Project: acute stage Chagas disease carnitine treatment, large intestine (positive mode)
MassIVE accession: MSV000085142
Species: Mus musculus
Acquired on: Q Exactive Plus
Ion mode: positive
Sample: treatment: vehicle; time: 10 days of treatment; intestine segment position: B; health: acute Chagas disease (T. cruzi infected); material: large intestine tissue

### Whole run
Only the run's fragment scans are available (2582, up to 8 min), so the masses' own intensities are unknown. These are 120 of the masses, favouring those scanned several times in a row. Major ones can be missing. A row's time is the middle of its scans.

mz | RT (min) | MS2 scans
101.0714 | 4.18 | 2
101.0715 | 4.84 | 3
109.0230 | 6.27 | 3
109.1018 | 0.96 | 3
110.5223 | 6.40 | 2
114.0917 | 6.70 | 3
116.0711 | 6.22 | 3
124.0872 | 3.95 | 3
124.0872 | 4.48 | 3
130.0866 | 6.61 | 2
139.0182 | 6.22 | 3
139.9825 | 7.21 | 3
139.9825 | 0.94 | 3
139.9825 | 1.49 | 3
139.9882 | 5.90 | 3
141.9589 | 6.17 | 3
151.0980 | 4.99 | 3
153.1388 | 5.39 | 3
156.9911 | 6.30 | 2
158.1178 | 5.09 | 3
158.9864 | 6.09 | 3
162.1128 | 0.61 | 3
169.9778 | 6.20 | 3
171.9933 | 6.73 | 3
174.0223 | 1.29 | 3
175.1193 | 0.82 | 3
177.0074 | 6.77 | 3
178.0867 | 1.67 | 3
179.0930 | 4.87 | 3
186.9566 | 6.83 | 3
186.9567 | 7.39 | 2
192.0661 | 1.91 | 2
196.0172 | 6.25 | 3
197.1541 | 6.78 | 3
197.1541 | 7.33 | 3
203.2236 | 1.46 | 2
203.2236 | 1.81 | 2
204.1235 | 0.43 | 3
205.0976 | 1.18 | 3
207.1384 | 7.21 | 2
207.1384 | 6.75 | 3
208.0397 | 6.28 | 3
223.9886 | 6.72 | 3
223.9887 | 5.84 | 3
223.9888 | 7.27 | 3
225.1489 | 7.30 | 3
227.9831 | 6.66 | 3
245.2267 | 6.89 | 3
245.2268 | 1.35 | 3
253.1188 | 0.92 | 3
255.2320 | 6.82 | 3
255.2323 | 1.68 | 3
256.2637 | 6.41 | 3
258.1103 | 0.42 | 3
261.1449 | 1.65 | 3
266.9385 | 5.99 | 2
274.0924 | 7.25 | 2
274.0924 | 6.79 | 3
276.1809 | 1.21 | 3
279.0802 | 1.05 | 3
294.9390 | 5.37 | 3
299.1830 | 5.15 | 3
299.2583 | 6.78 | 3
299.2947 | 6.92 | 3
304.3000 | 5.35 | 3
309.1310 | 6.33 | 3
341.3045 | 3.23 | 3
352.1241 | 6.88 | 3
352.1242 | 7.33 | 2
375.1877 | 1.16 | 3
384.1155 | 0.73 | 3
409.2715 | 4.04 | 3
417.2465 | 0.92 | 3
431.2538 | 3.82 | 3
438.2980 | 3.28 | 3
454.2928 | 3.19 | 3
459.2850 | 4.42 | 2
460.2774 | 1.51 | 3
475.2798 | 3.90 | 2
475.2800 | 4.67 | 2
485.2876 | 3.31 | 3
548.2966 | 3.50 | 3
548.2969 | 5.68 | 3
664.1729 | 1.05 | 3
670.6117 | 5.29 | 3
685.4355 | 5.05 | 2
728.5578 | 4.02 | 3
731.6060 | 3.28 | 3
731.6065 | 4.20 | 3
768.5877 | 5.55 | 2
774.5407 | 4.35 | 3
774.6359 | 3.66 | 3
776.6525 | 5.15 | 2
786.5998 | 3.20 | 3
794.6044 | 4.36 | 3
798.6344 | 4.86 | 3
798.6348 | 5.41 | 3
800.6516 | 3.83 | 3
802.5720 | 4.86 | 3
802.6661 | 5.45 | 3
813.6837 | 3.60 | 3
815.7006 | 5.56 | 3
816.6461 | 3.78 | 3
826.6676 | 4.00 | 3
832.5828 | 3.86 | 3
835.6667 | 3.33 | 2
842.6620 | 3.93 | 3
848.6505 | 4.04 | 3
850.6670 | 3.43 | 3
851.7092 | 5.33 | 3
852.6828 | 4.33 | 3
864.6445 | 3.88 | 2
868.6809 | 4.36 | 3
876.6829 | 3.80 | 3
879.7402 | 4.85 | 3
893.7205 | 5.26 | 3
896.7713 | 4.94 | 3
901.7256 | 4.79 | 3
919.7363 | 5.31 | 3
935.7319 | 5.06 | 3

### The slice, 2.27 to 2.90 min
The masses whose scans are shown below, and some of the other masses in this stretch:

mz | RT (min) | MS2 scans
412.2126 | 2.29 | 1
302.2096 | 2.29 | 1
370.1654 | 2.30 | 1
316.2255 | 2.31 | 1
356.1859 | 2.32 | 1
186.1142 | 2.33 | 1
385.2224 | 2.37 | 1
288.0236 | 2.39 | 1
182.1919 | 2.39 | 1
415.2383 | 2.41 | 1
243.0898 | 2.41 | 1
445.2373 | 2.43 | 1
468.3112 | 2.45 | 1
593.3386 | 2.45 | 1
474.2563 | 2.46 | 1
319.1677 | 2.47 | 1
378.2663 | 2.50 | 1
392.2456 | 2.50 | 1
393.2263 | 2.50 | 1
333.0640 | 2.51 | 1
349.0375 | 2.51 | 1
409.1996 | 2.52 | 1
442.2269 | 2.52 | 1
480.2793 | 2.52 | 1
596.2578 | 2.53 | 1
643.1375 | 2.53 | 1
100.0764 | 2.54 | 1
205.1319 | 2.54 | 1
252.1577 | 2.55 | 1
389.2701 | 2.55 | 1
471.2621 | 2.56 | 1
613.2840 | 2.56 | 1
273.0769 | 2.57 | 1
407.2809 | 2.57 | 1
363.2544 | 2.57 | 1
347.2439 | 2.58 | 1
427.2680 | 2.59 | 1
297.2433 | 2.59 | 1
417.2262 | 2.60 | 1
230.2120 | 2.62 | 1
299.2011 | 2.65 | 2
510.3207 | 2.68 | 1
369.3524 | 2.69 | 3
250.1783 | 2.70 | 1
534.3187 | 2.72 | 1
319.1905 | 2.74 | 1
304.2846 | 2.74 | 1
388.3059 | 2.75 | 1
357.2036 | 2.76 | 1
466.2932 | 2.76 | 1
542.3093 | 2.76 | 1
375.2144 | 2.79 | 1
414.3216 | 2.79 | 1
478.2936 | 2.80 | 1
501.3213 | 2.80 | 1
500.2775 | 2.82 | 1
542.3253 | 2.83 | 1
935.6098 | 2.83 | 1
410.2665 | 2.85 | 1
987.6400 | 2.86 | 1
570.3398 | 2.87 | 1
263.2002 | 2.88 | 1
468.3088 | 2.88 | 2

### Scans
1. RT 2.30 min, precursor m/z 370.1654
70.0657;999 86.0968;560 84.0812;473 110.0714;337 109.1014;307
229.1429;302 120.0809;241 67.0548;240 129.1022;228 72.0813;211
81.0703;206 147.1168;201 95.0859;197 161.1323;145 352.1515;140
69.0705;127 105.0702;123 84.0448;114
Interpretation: Low-mass fragments fit 161.1323 C12H17+, 147.1168 C11H15+, 120.0809 C8H10N+, 110.0714 C5H8N3+, 109.1014 C8H13+, 105.0702 C8H9+, 95.0859 C7H11+, 86.0968 C5H12N+, 84.0812 C5H10N+, 84.0448 C4H6NO+, 81.0703 C6H9+, 72.0813 C4H10N+, 70.0657 C4H8N+, 69.0705 C5H9+, 67.0548 C5H7+. Formula: undetermined. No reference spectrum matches.

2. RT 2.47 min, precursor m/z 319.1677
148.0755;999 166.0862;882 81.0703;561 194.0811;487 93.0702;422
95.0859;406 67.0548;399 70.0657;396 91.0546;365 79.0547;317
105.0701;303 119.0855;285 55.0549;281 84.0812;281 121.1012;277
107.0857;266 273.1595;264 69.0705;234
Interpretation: Low-mass fragments fit 121.1012 C9H13+, 119.0855 C9H11+, 107.0857 C8H11+, 105.0701 C8H9+, 95.0859 C7H11+, 93.0702 C7H9+, 91.0546 C7H7+, 84.0812 C5H10N+, 81.0703 C6H9+, 79.0547 C6H7+, 70.0657 C4H8N+, 69.0705 C5H9+, 67.0548 C5H7+, 55.0549 C4H7+. Ranked ion formulas (unconfirmed): C14H27N2O4S+ 0.10. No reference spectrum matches.

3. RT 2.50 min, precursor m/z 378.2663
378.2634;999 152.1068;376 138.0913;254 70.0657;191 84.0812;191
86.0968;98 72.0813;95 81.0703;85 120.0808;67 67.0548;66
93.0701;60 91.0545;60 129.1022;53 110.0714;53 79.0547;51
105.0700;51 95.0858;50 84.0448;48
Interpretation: Best ion formula, uncertain: C22H36NO4+. Confidence 0.74.
Fragment ions: 378.2634 precursor; 152.1068 C9H14NO+; 138.0913 C8H12NO+; 120.0808 C8H10N+; 105.0700 C8H9+; 95.0858 C7H11+; 93.0701 C7H9+; 91.0545 C7H7+; 86.0968 C5H12N+; 84.0812 C5H10N+; 84.0448 C4H6NO+; 81.0703 C6H9+; 79.0547 C6H7+; 72.0813 C4H10N+; 70.0657 C4H8N+; 67.0548 C5H7+

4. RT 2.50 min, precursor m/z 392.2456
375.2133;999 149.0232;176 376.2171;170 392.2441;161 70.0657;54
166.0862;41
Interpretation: Best ion formula, uncertain: C22H34NO5+.

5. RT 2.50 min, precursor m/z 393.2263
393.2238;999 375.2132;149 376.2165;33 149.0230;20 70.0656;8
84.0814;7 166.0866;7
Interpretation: [M+Na]+ of C20H34O6; best candidate, uncertain: 6-keto-PGF1a, CCCCCC(O)C=CC1C(O)CC(O)C1CC(=O)CCCCC(=O)O. This scan alone may not settle the call. Confidence 0.65.
Fragment ions: 393.2238 precursor; 375.2132 C20H32NaO5+ (loss of H2O); 149.0230 C8H5O3+
Candidates for C20H34O6 [M+Na]+, with the chance of each: 6-keto-PGF1a, CCCCCC(O)C=CC1C(O)CC(O)C1CC(=O)CCCCC(=O)O (0.65); grayanotoxin III, CC1(O)CC23CC(O)C4(O)C(CC(O)C4(C)C)C(C)(O)C2CCC1C3O (0.05); CC1(O)CC23CC1CCC2C(C)(O)C1CC(O)C(C)(C)C1(O)C(O)C3O (0.04); Kalmanol, CC1(O)CC2(O)CC(O)C3(O)C(CC(O)C3(C)C)C(C)(O)C3CCC1C32 (0.03); other (0.23)

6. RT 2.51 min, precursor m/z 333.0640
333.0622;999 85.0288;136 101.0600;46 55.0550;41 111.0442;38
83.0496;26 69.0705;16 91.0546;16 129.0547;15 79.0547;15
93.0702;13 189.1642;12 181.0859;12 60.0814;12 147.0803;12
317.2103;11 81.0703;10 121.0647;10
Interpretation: Low-mass fragments fit 101.0600 C5H9O2+, 93.0702 C7H9+, 91.0546 C7H7+, 85.0288 C4H5O2+, 83.0496 C5H7O+, 81.0703 C6H9+, 79.0547 C6H7+, 69.0705 C5H9+, 60.0814 C3H10N+, 55.0550 C4H7+. Ranked ion formulas (unconfirmed): C13H17O8S+ 0.31; C16H14ClN2O4+ 0.15. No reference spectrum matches.

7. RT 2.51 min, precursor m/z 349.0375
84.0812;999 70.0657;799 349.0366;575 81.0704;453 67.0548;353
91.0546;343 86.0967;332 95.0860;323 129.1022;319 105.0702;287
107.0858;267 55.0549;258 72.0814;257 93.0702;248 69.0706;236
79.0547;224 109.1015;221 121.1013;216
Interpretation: [M+K]+ of C12H14N4O4S, probably Sulfadimethoxine, COc1cc(NS(=O)(=O)c2ccc(N)cc2)nc(OC)n1. This scan alone may not settle the call. Confidence 0.77.
Fragment ions: 349.0366 precursor; 121.1013 C9H13+; 109.1015 C8H13+; 107.0858 C8H11+; 105.0702 C8H9+; 95.0860 C7H11+; 93.0702 C7H9+; 91.0546 C7H7+; 84.0812 C5H10N+; 81.0704 C6H9+; 79.0547 C6H7+; 72.0814 C4H10N+; 70.0657 C4H8N+; 69.0706 C5H9+; 67.0548 C5H7+; 55.0549 C4H7+
Candidates for C12H14N4O4S [M+K]+, with the chance of each: Sulfadimethoxine, COc1cc(NS(=O)(=O)c2ccc(N)cc2)nc(OC)n1 (0.77); other (0.23)

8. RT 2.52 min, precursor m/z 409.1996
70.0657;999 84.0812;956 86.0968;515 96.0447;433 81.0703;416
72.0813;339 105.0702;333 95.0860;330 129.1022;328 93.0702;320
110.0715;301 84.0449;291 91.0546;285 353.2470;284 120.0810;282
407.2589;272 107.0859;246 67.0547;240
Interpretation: Appears at about the same time as scan 5, and the two masses fit one molecule, C20H34O6, as [M+Na]+ there and [M+K]+ here. Without that clue: Low-mass fragments fit 120.0810 C8H10N+, 110.0715 C5H8N3+, 107.0859 C8H11+, 105.0702 C8H9+, 96.0447 C5H6NO+, 95.0860 C7H11+, 93.0702 C7H9+, 91.0546 C7H7+, 86.0968 C5H12N+, 84.0812 C5H10N+, 84.0449 C4H6NO+, 81.0703 C6H9+, 72.0813 C4H10N+, 70.0657 C4H8N+, 67.0547 C5H7+. Formula: undetermined. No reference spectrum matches.

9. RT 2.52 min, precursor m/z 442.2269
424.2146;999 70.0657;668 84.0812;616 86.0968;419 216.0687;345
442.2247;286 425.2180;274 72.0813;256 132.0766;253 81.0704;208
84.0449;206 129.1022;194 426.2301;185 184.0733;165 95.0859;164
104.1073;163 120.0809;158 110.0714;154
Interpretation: Low-mass fragments fit 120.0809 C8H10N+, 110.0714 C5H8N3+, 104.1073 C5H14NO+, 95.0859 C7H11+, 86.0968 C5H12N+, 84.0812 C5H10N+, 84.0449 C4H6NO+, 81.0704 C6H9+, 72.0813 C4H10N+, 70.0657 C4H8N+. Formula: undetermined. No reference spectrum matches.

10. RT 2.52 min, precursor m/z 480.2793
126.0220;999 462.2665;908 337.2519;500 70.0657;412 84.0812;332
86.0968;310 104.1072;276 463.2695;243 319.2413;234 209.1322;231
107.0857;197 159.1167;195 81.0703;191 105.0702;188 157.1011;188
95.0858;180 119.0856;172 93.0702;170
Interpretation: Ion formula C26H42NO5S+; adduct and structure open. Possibly formed in the source. Confidence 0.97.
Fragment ions: 462.2665 C26H40NO4S+ (loss of H2O); 337.2519 C24H33O+; 319.2413 C24H31+; 209.1322 C16H17+; 159.1167 C12H15+; 157.1011 C12H13+; 126.0220 C2H8NO3S+; 119.0856 C9H11+; 107.0857 C8H11+; 105.0702 C8H9+; 104.1072 C5H14NO+; 95.0858 C7H11+; 93.0702 C7H9+; 86.0968 C5H12N+; 84.0812 C5H10N+; 81.0703 C6H9+; 70.0657 C4H8N+

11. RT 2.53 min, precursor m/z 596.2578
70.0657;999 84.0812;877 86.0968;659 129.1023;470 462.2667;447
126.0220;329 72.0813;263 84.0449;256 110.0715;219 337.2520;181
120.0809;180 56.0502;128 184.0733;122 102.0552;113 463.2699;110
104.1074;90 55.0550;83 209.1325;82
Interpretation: Best ion formula, uncertain: C26H46NO10S2+. This ion alone may not settle the call. Confidence 0.58.
Fragment ions: 337.2520 C24H33O+; 209.1325 C16H17+; 126.0220 C2H8NO3S+; 120.0809 C8H10N+; 104.1074 C5H14NO+; 102.0552 C4H8NO2+; 86.0968 C5H12N+; 84.0812 C5H10N+; 84.0449 C4H6NO+; 72.0813 C4H10N+; 70.0657 C4H8N+; 56.0502 C3H6N+; 55.0550 C4H7+

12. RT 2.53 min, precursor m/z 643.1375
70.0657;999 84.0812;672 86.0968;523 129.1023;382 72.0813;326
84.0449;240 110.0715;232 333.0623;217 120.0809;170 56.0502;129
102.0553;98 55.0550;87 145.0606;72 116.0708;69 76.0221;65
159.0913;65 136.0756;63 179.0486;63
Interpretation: Elutes with scan 7, and the two masses fit one molecule, C12H14N4O4S, as [M+K]+ there and [2M+Na]+ here. From this scan alone: Low-mass fragments fit 159.0913 C10H11N2+, 145.0606 C5H9N2O3+, 120.0809 C8H10N+, 116.0708 C5H10NO2+, 110.0715 C5H8N3+, 102.0553 C4H8NO2+, 86.0968 C5H12N+, 84.0812 C5H10N+, 84.0449 C4H6NO+, 72.0813 C4H10N+, 70.0657 C4H8N+, 56.0502 C3H6N+, 55.0550 C4H7+. Formula: undetermined. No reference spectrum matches.

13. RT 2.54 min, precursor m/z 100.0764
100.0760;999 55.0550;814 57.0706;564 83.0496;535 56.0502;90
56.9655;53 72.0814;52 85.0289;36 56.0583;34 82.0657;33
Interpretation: C5H10NO+; most likely C5H9NO as [M+H]+. No structure assigned. Confidence 0.79.
Fragment ions: 100.0760 precursor; 83.0496 C5H7O+ (loss of NH3); 82.0657 C5H8N+ (loss of H2O); 72.0814 C4H10N+ (loss of CO); 57.0706 C4H9+ (loss of HNCO); 56.0502 C3H6N+ (loss of C2H4O); 55.0550 C4H7+ (loss of CH3NO)
Candidates for C5H9NO [M+H]+, with the chance of each: 2-methylbut-2-enamide, CC=C(C)C(N)=O (0.18); other (0.82)

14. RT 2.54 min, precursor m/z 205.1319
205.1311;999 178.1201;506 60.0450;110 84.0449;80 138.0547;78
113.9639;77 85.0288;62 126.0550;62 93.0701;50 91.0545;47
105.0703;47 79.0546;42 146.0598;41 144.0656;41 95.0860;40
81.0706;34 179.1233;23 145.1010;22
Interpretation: Ion formula C10H18N2NaO+; adduct and structure open. This scan alone may not settle the call. Confidence 0.92.
Fragment ions: 205.1311 precursor; 178.1201 C9H17NNaO+ (loss of HCN); 105.0703 C8H9+; 95.0860 C7H11+; 93.0701 C7H9+; 91.0545 C7H7+; 84.0449 C4H6NO+; 81.0706 C6H9+; 79.0546 C6H7+; 60.0450 C2H6NO+

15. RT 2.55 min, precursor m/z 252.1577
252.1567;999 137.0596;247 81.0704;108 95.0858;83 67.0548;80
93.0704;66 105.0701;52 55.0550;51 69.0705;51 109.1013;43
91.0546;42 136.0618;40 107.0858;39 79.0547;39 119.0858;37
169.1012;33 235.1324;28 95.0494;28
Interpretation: Best ion formula, uncertain: C12H23NNaO3+. This ion alone may not settle the call. Confidence 0.83.
Fragment ions: 252.1567 precursor; 137.0596 C8H9O2+; 119.0858 C9H11+; 109.1013 C8H13+; 107.0858 C8H11+; 105.0701 C8H9+; 95.0858 C7H11+; 95.0494 C6H7O+; 93.0704 C7H9+; 91.0546 C7H7+; 81.0704 C6H9+; 79.0547 C6H7+; 69.0705 C5H9+; 67.0548 C5H7+; 55.0550 C4H7+

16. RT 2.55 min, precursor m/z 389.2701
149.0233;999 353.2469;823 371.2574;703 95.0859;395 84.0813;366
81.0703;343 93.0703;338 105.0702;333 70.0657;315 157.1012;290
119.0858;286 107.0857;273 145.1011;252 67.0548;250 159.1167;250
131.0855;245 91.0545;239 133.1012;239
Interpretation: Low-mass fragments fit 159.1167 C12H15+, 157.1012 C12H13+, 145.1011 C11H13+, 133.1012 C10H13+, 131.0855 C10H11+, 119.0858 C9H11+, 107.0857 C8H11+, 105.0702 C8H9+, 95.0859 C7H11+, 93.0703 C7H9+, 91.0545 C7H7+, 84.0813 C5H10N+, 81.0703 C6H9+, 70.0657 C4H8N+, 67.0548 C5H7+. Formula: undetermined. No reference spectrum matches.

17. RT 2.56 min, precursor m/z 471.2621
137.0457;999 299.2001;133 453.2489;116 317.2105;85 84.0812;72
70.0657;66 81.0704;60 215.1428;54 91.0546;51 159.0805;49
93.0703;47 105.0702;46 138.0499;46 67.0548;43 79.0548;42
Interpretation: Low-mass fragments fit 91.0546 C7H7+, 84.0812 C5H10N+, 81.0704 C6H9+, 70.0657 C4H8N+. Ranked ion formulas (unconfirmed): C28H36N2NaO3+ 0.17. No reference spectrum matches.

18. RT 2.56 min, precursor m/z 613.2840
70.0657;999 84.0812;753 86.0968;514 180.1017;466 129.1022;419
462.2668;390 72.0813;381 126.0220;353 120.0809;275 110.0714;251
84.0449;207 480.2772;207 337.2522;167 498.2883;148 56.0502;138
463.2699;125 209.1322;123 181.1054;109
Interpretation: [M+NH4]+ of C26H45NO10S2; a weak lead is 3-Sulfocholyltaurine, CC(CCC(=O)NCCS(=O)(=O)O)C1CCC2C3C(O)CC4CC(OS(=O)(=O)O)CCC4(C)C3CC(O)C12C or something close to it. Confidence 0.52. Class: Steroids and steroid derivatives. This scan alone may not settle the call.
Fragment ions: 180.1017 C10H14NO2+; 129.1022 C6H13N2O+; 126.0220 C2H8NO3S+; 120.0809 C8H10N+; 86.0968 C5H12N+; 84.0812 C5H10N+; 84.0449 C4H6NO+; 72.0813 C4H10N+; 70.0657 C4H8N+; 56.0502 C3H6N+
Candidates for C26H45NO10S2 [M+NH4]+, with the chance of each: 3-Sulfocholyltaurine, CC(CCC(=O)NCCS(=O)(=O)O)C1CCC2C3C(O)CC4CC(OS(=O)(=O)O)CCC4(C)C3CC(O)C12C (0.13); CC(CCC(=O)NCCS(=O)(=O)O)C1CCC2C3C(OS(=O)(=O)O)CC4CC(O)CCC4(C)C3CC(O)C12C (0.06); CC(CCC(=O)NCCS(=O)(=O)O)C1CCC2C3C(OS(=O)(=O)O)C(O)C4CC(O)CCC4(C)C3CCC12C (0.04); other (0.77)

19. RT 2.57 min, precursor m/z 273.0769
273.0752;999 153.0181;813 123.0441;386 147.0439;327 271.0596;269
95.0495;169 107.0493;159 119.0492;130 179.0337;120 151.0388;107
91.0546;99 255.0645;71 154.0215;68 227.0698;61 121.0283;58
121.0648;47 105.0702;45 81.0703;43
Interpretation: C15H13O5+; most likely C15H12O5 as [M+H]+. No structure assigned. Confidence 0.96.
Fragment ions: 273.0752 precursor; 255.0645 C15H11O4+ (loss of H2O); 227.0698 C14H11O3+ (loss of CH2O2); 179.0337 C9H7O4+ (loss of C6H6O); 153.0181 C7H5O4+; 151.0388 C8H7O3+; 147.0439 C9H7O2+; 123.0441 C7H7O2+; 121.0648 C8H9O+; 121.0283 C7H5O2+; 119.0492 C8H7O+; 107.0493 C7H7O+; 105.0702 C8H9+; 95.0495 C6H7O+; 91.0546 C7H7+
Candidates for C15H12O5 [M+H]+, with the chance of each: naringenin, O=C1CC(c2ccc(O)cc2)Oc2cc(O)cc(O)c21 (0.20); BIDD:ER0071, O=C1c2c(O)cc(O)cc2OCC1c1ccc(O)cc1 (0.12); Naringenin chalcone, O=C(C=Cc1ccc(O)cc1)c1c(O)cc(O)cc1O (0.10); other (0.58)

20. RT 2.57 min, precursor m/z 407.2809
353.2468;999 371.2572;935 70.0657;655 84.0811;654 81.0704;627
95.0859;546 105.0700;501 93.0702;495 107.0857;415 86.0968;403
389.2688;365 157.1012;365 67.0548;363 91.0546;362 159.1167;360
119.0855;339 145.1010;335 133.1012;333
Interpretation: Low-mass fragments fit 159.1167 C12H15+, 157.1012 C12H13+, 145.1010 C11H13+, 133.1012 C10H13+, 119.0855 C9H11+, 107.0857 C8H11+, 105.0700 C8H9+, 95.0859 C7H11+, 93.0702 C7H9+, 91.0546 C7H7+, 86.0968 C5H12N+, 84.0811 C5H10N+, 81.0704 C6H9+, 70.0657 C4H8N+, 67.0548 C5H7+. Formula: undetermined. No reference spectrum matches.

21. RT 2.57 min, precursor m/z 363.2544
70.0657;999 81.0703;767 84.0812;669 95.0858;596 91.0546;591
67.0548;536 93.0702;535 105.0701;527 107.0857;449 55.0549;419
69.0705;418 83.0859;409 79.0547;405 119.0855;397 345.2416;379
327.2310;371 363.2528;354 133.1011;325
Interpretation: Low-mass fragments fit 133.1011 C10H13+, 119.0855 C9H11+, 107.0857 C8H11+, 105.0701 C8H9+, 95.0858 C7H11+, 93.0702 C7H9+, 91.0546 C7H7+, 84.0812 C5H10N+, 83.0859 C6H11+, 81.0703 C6H9+, 79.0547 C6H7+, 70.0657 C4H8N+, 69.0705 C5H9+, 67.0548 C5H7+, 55.0549 C4H7+. Ranked ion formulas (unconfirmed): C23H31N4+ 0.19. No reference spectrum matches.

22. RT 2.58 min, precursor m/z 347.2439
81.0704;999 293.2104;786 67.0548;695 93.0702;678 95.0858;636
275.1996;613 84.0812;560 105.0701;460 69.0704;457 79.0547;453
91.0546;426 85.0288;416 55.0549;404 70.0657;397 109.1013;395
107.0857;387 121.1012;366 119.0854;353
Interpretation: Low-mass fragments fit 121.1012 C9H13+, 119.0854 C9H11+, 109.1013 C8H13+, 107.0857 C8H11+, 105.0701 C8H9+, 95.0858 C7H11+, 93.0702 C7H9+, 91.0546 C7H7+, 85.0288 C4H5O2+, 84.0812 C5H10N+, 81.0704 C6H9+, 79.0547 C6H7+, 70.0657 C4H8N+, 69.0704 C5H9+, 67.0548 C5H7+, 55.0549 C4H7+. Ranked ion formulas (unconfirmed): C19H31N4O2+ 0.33. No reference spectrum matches.

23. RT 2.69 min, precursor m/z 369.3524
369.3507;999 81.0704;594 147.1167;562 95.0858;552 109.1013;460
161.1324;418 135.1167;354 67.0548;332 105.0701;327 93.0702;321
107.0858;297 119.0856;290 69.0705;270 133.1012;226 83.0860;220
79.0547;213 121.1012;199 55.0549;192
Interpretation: Precursor ion composition C27H45+; no structure assigned.
Fragment ions: 369.3507 precursor; 161.1324 C12H17+; 147.1167 C11H15+; 135.1167 C10H15+; 133.1012 C10H13+; 121.1012 C9H13+; 119.0856 C9H11+; 109.1013 C8H13+; 107.0858 C8H11+; 105.0701 C8H9+; 95.0858 C7H11+; 93.0702 C7H9+; 83.0860 C6H11+; 81.0704 C6H9+; 79.0547 C6H7+; 69.0705 C5H9+; 67.0548 C5H7+; 55.0549 C4H7+

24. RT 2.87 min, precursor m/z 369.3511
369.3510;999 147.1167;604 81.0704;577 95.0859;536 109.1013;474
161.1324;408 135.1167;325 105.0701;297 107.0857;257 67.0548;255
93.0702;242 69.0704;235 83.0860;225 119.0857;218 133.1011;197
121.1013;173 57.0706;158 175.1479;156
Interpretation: Ion formula C27H45+; adduct and structure open. Confidence 1.00. Class: Steroids and steroid derivatives.
Fragment ions: 369.3510 precursor; 175.1479 C13H19+; 161.1324 C12H17+; 147.1167 C11H15+; 135.1167 C10H15+; 133.1011 C10H13+; 121.1013 C9H13+; 119.0857 C9H11+; 109.1013 C8H13+; 107.0857 C8H11+; 105.0701 C8H9+; 95.0859 C7H11+; 93.0702 C7H9+; 83.0860 C6H11+; 81.0704 C6H9+; 69.0704 C5H9+; 67.0548 C5H7+; 57.0706 C4H9+

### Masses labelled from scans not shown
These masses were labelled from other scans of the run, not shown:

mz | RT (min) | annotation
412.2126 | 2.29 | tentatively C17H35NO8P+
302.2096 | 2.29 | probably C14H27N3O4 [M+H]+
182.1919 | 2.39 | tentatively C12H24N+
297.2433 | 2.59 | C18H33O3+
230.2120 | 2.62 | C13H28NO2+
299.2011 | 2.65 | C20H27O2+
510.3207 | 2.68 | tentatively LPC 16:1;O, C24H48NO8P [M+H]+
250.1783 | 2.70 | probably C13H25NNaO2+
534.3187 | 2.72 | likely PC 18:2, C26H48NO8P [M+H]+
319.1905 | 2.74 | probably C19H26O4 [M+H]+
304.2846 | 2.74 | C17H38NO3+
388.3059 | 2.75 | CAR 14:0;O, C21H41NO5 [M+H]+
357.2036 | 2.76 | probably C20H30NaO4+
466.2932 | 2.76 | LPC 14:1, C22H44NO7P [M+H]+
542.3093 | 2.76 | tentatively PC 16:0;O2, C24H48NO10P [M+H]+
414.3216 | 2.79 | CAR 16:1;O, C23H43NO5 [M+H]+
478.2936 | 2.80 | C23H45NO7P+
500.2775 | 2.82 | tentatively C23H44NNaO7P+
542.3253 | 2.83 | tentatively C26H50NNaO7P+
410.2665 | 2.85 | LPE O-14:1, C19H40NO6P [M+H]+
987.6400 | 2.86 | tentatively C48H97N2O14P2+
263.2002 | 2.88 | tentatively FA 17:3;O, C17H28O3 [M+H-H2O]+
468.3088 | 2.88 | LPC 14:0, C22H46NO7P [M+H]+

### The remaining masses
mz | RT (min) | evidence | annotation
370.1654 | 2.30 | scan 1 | unassigned
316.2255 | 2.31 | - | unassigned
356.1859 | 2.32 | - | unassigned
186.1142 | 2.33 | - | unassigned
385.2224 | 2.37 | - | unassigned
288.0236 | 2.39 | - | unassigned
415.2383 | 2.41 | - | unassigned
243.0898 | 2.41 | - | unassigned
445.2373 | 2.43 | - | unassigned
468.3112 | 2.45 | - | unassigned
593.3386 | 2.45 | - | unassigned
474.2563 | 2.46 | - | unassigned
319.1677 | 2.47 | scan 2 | unassigned
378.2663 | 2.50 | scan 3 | tentatively C22H36NO4+
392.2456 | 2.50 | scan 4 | tentatively C22H34NO5+
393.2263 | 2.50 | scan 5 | tentatively 6-keto-PGF1a, C20H34O6 [M+Na]+
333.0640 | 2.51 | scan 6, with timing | probably [M+Na]+ of the molecule that gives 349.0375 (likely Sulfadimethoxine), often an added standard
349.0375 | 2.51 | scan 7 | likely Sulfadimethoxine, C12H14N4O4S [M+K]+, often an added standard
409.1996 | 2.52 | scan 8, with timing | probably [M+K]+ of the molecule that gives 393.2263 (tentatively 6-keto-PGF1a)
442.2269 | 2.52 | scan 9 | unassigned
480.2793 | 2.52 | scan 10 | probably C26H42NO5S+
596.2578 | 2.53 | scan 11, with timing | probably [M+H]+ of the molecule that gives 613.2840 (tentatively 3-Sulfocholyltaurine or an isomer)
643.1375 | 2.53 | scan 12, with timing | probably [2M+Na]+ of the molecule that gives 349.0375 (likely Sulfadimethoxine), often an added standard
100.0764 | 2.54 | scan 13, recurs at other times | probably C5H9NO [M+H]+ (perhaps background, or a peak's tail)
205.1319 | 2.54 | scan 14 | probably C10H18N2NaO+
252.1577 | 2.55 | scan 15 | tentatively C12H23NNaO3+
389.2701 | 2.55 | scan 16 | unassigned
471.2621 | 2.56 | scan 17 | unassigned
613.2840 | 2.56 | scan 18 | tentatively 3-Sulfocholyltaurine or an isomer, C26H45NO10S2 [M+NH4]+
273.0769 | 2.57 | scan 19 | probably C15H12O5 [M+H]+
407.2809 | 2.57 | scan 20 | unassigned
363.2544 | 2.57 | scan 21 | unassigned
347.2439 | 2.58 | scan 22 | unassigned
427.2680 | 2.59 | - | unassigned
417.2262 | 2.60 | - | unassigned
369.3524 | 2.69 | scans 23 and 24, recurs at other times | C27H45+ (perhaps background, or a peak's tail)
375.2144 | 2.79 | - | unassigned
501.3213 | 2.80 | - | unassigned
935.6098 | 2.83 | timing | probably [2M+H]+ of the molecule that gives 468.3088 (LPC 14:0)
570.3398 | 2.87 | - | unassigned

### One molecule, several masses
- At 2.50 min, 2 masses probably come from one molecule, tentatively 6-keto-PGF1a (C20H34O6): 393.2263 [M+Na]+ and 409.1996 [M+K]+.
- At 2.51 min, 3 masses probably come from one molecule, likely Sulfadimethoxine (C12H14N4O4S), often an added standard: 349.0375 [M+K]+, 333.0640 [M+Na]+ and 643.1375 [2M+Na]+.
- At 2.56 min, 2 masses probably come from one molecule, tentatively 3-Sulfocholyltaurine or an isomer (C26H45NO10S2): 613.2840 [M+NH4]+ and 596.2578 [M+H]+.
- At 2.88 min, 2 masses probably come from one molecule, LPC 14:0 (C22H46NO7P): 468.3088 [M+H]+ and 935.6098 [2M+H]+.